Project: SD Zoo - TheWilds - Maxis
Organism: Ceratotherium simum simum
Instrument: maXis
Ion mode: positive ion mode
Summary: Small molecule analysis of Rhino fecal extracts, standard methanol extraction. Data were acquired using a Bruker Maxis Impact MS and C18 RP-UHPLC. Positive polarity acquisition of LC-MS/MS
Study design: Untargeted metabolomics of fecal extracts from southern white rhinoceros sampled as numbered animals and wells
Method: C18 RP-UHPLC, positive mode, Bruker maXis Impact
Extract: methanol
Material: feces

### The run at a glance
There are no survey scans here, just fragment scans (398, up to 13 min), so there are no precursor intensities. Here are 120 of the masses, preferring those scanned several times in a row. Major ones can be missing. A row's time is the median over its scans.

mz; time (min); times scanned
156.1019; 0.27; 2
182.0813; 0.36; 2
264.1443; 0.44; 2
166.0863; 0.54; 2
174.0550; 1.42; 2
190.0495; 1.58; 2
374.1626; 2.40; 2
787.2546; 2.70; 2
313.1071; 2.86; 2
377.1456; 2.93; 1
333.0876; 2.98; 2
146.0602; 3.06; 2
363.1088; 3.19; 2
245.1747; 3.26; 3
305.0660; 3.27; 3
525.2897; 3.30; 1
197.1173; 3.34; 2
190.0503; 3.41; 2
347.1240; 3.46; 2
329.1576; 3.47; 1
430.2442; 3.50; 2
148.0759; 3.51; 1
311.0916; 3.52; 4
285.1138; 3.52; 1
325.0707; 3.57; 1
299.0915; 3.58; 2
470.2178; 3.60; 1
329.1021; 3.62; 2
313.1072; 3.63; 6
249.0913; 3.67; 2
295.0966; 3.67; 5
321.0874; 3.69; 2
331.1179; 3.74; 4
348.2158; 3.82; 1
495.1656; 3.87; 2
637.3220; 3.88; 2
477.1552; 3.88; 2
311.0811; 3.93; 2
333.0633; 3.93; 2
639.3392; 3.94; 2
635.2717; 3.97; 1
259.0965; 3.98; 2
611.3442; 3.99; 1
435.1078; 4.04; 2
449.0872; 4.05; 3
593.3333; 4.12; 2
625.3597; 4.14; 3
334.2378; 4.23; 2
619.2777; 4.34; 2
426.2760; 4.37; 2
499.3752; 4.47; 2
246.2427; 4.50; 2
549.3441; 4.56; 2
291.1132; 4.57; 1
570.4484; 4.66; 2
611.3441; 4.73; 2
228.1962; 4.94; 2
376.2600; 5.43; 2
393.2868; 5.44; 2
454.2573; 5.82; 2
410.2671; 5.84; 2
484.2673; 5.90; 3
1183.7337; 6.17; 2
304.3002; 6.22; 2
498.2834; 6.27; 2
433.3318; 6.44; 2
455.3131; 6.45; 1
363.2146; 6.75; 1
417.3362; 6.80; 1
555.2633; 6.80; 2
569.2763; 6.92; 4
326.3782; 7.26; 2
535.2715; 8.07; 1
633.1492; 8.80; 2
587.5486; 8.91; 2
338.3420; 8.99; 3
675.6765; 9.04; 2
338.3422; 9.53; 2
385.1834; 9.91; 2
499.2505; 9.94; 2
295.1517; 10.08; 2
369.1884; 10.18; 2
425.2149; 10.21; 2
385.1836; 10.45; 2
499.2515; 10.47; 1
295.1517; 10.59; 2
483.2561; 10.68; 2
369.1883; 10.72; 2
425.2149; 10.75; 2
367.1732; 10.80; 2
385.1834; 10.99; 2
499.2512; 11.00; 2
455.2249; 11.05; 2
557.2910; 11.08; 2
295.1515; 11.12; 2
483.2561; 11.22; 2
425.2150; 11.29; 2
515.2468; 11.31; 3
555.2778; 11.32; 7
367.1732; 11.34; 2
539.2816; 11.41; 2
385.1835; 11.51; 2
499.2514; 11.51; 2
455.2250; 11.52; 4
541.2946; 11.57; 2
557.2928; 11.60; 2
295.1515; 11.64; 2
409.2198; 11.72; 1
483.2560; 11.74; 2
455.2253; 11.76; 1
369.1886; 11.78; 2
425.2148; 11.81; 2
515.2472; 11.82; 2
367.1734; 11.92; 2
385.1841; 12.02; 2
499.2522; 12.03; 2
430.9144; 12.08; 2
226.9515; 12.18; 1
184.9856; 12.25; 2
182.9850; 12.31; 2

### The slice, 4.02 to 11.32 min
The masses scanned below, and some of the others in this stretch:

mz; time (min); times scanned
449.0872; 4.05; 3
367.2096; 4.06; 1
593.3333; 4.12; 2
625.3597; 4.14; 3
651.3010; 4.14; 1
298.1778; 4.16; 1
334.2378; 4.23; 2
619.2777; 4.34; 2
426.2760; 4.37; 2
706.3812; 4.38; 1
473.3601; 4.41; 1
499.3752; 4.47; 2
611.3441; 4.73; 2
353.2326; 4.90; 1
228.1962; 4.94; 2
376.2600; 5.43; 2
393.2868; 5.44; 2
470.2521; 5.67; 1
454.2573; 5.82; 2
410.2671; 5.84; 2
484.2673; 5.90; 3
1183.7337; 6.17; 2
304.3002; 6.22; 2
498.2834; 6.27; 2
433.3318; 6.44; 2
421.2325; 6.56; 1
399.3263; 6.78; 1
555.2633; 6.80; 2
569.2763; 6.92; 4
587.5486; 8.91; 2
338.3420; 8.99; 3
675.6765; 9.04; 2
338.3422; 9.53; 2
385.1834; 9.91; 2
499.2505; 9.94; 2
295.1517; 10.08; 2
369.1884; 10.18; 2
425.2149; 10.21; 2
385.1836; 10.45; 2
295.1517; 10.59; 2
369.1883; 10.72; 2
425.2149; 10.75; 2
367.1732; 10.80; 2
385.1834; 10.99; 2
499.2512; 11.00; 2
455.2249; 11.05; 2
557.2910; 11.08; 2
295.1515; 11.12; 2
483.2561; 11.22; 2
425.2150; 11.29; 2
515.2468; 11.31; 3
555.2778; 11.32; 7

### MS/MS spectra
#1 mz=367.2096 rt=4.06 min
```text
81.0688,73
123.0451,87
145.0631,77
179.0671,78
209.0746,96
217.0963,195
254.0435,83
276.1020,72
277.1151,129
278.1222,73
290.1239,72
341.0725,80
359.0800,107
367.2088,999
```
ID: Best ion formula, uncertain: C18H32NaO6+. This scan alone may not settle the call.

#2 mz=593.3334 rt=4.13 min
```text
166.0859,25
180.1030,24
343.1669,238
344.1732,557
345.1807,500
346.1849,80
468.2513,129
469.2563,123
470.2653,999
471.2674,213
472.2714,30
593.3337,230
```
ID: Fragments: 470.2653 C26H36N3O5+, 345.1807 C19H25N2O4+, 343.1669 C19H23N2O4+. Ion C33H45N4O6+, likely [M+H]+ of C33H44N4O6; structure open. (p = 0.99). Likely class: Tetrapyrroles and derivatives.
Structure candidates for C33H44N4O6 [M+H]+, most likely first:
Urobilinogen, CCC1=C(C)C(Cc2[nH]c(Cc3[nH]c(CC4NC(=O)C(C)=C4CC)c(C)c3CCC(=O)O)c(CCC(=O)O)c2C)NC1=O, p=0.49
CCC1=C(C)C(Cc2[nH]c(Cc3[nH]c(CC4NC(=O)C(CC)=C4C)c(C)c3CCC(=O)O)c(CCC(=O)O)c2C)NC1=O, p=0.03
CCC=C(C)C(Cc1[nH]c(C=C2N=C(CC3NC(=O)C(C)=C3CC)C(C)=C2CCC(=O)O)c(CCC(=O)O)c1C)NC=O, p=0.03
none of these, p=0.45

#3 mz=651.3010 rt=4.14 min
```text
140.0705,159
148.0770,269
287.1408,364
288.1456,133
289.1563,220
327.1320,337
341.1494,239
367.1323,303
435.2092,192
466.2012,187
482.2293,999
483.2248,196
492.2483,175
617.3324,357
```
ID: Fragment formulas: 483.2248 C25H31N4O6+, 482.2293 C26H32N3O6+, 435.2092 C17H31N4O9+, 341.1494 C19H21N2O4+. Ion C34H43N4O9+, likely [M+H]+ of C34H42N4O9; structure open. (p = 0.74)

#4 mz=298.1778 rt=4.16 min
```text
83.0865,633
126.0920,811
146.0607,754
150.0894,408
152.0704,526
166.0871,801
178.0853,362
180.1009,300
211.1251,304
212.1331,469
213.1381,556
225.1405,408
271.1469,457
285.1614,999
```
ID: By mass alone: 152.0704 C8H10NO2+, 126.0920 C7H12NO+.

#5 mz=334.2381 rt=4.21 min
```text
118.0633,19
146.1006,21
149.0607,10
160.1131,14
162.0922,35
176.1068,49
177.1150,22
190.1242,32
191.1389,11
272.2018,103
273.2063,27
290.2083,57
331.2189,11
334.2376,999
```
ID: The ion is C20H32NO3+. This scan alone may not settle the call. (p = 0.92)

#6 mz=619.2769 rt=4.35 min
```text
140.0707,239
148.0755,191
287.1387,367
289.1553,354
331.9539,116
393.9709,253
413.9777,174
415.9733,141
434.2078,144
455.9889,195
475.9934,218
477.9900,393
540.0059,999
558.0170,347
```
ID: The ion is C33H39N4O8+. This scan alone may not settle the call. Some main peaks are unassigned, so the spectrum may be mixed.

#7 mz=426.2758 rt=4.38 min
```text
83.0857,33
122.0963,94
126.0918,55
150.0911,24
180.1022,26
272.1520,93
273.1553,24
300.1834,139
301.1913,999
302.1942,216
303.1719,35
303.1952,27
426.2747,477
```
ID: Assigned ions: 301.1913 C18H25N2O2+, 126.0918 C7H12NO+, 122.0963 C8H12N+. Best ion formula, uncertain: C25H36N3O3+. (p = 0.69)

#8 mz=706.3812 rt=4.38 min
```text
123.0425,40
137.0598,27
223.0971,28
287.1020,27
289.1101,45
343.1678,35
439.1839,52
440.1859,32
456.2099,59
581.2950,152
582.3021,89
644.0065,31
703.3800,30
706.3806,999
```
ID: Best ion formula, uncertain: C36H53N5NaO8+. This scan alone may not settle the call. (p = 0.63)

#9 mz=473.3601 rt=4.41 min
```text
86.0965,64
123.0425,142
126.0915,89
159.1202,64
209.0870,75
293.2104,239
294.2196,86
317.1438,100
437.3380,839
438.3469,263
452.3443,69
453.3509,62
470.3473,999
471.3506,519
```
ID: By mass alone: 126.0915 C7H12NO+, 86.0965 C5H12N+.

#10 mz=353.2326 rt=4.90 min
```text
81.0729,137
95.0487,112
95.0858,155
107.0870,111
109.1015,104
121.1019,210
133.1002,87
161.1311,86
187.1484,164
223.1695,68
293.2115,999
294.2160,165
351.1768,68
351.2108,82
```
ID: Assigned product ions: 293.2115 C18H29O3+, 187.1484 C14H19+, 121.1019 C9H13+, 95.0858 C7H11+. The ion is C20H33O5+. (p = 0.96)

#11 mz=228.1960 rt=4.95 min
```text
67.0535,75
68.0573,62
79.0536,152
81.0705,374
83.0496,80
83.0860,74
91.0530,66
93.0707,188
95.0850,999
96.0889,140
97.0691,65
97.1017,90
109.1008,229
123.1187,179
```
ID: The ion is C13H26NO2+. (p = 1.00)

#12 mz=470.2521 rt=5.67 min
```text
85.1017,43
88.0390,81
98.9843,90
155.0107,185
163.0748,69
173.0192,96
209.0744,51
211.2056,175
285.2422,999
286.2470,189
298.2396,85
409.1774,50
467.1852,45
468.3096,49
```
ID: Peaks explained: 285.2422 C17H33O3+, 155.0107 C3H8O5P+. The ion is C20H41NO9P+. (p = 0.99) Likely class: Glycerophospholipids.

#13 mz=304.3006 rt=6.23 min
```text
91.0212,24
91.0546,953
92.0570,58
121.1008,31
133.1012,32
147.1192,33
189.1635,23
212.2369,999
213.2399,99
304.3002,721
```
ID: Fragments: 212.2369 C14H30N+, 91.0546 C7H7+. [M]+ of C21H38N: Benzododecinium, CCCCCCCCCCCC[N+](C)(C)Cc1ccccc1, or an isomer much like it. (p = 0.95)

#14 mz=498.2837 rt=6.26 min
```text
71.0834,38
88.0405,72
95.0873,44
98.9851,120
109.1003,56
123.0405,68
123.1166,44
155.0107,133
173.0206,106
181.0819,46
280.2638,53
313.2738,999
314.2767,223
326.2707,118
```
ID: Fragment formulas: 313.2738 C19H37O3+, 155.0107 C3H8O5P+. The ion is C22H45NO9P+. (p = 1.00) Likely class: Glycerophospholipids.

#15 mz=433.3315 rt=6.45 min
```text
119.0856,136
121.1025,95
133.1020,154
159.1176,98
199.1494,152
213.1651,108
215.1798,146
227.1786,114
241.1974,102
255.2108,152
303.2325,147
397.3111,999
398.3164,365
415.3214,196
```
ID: Peaks explained: 415.3214 C27H43O3+, 397.3111 C27H41O2+, 199.1494 C15H19+, 133.1020 C10H13+. Level 2: trihydroxycholestanoic acid | C27H46O5 | [M+H-H2O]+ | C1(O)CC2CC(O)CCC2(C)C2CC(O)C3(C)C(C(C)CCCC(C)C(=O)O)CCC3C12

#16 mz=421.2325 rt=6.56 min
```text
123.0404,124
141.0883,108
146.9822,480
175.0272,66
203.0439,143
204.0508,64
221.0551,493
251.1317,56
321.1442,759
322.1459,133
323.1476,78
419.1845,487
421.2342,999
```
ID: Fragment formulas: 321.1442 C12H27NaO6P+, 221.0551 C6H15NaO5P+, 203.0439 C6H13NaO4P+, 146.9822 C2H5NaO4P+. Ion C18H39NaO7P+, likely [M+Na]+ of C18H39O7P; structure open. (p = 0.95).
Structure candidates for C18H39O7P [M+Na]+, most likely first:
Tri(butoxyethyl)phosphate, CCCCOCCOP(=O)(OCCOCCCC)OCCOCCCC, p=0.16
none of these, p=0.84

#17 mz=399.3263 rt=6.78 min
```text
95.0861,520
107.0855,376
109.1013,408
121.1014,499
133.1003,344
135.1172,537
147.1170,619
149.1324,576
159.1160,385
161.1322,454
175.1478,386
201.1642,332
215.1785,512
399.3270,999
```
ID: The ion is C27H43O2+. (p = 1.00)

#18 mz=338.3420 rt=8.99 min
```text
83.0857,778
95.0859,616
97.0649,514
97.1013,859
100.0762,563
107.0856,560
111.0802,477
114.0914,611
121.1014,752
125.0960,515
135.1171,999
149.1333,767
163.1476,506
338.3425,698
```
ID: Peaks explained: 135.1171 C10H15+, 97.1013 C7H13+. The ion is C22H44NO+. (p = 1.00)

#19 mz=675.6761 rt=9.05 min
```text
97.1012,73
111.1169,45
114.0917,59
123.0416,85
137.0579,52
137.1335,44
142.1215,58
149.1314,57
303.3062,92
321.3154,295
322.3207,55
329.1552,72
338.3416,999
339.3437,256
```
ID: Peaks explained: 338.3416 C22H44NO+, 321.3154 C22H41O+, 303.3062 C22H39+. The ion is C44H87N2O2+. (p = 0.99) Likely class: Fatty Acyls.

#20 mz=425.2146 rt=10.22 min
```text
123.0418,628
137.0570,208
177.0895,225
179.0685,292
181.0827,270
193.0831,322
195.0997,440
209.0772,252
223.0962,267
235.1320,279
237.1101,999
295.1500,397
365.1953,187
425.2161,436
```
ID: Fragments: 237.1101 C11H18NaO4+, 195.0997 C9H16NaO3+. Ion C20H34NaO8+, likely [M+Na]+ of C20H34O8; structure open. (p = 0.90)

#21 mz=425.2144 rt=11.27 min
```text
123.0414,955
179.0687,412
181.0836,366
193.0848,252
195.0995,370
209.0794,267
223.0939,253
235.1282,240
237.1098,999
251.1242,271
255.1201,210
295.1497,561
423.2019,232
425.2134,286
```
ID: Fragment formulas: 237.1098 C11H18NaO4+, 223.0939 C10H16NaO4+, 209.0794 C9H14NaO4+, 195.0995 C9H16NaO3+, 181.0836 C8H14NaO3+, 179.0687 C8H12NaO3+. Ion C20H34NaO8+, likely [M+Na]+ of C20H34O8; structure open. (p = 0.90)

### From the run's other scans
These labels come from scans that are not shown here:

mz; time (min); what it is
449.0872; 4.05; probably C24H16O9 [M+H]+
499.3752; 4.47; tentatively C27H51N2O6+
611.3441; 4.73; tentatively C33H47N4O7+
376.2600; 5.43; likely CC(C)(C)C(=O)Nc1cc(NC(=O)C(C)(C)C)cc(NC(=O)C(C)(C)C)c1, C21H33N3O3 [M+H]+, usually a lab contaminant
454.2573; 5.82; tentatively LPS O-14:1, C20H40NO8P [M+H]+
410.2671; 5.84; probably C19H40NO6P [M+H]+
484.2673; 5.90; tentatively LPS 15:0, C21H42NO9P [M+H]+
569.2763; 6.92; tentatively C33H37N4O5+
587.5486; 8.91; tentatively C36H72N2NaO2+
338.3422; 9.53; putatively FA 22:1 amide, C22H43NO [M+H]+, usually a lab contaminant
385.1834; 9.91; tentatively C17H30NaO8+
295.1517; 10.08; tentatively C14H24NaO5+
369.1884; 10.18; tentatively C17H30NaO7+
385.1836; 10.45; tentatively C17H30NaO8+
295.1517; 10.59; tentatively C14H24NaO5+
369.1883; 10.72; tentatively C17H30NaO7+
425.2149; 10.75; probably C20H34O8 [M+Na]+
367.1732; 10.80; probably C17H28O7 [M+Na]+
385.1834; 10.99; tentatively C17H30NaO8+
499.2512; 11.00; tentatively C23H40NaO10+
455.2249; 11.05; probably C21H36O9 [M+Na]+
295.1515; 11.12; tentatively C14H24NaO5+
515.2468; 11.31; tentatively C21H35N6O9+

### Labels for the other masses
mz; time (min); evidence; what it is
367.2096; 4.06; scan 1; tentatively C18H32NaO6+
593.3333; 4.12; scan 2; probably C33H44N4O6 [M+H]+
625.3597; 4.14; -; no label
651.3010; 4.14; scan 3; probably C34H42N4O9 [M+H]+
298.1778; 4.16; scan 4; no label
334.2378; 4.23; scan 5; probably C20H32NO3+
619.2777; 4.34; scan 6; probably C33H39N4O8+ (the spectrum may be mixed)
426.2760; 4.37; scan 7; tentatively C25H36N3O3+
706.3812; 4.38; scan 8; tentatively C36H53N5NaO8+
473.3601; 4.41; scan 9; no label
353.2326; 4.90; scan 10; C20H33O5+
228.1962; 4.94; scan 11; C13H26NO2+
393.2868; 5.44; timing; probably [M+NH4]+ of the molecule that gives 376.2600 (C21H33N3O3), usually a lab contaminant
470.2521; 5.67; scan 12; C20H41NO9P+
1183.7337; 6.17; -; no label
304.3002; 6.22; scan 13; Benzododecinium or an isomer, C21H38N [M]+, usually a lab contaminant
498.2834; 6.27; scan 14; C22H45NO9P+
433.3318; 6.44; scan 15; putatively trihydroxycholestanoic acid, C27H46O5 [M+H-H2O]+
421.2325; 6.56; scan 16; probably C18H39O7P [M+Na]+
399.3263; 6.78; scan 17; C27H43O2+
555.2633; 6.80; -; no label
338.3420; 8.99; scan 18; C22H44NO+
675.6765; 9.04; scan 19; C44H87N2O2+
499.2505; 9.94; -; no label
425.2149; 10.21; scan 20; probably C20H34O8 [M+Na]+
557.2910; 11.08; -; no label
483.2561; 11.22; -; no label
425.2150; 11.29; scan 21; probably C20H34O8 [M+Na]+
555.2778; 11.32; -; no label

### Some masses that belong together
- At 5.43 min, 2 masses probably come from one molecule, likely CC(C)(C)C(=O)Nc1cc(NC(=O)C(C)(C)C)cc(NC(=O)C(C)(C)C)c1 (C21H33N3O3), usually a lab contaminant: 376.2600 [M+H]+ and 393.2868 [M+NH4]+.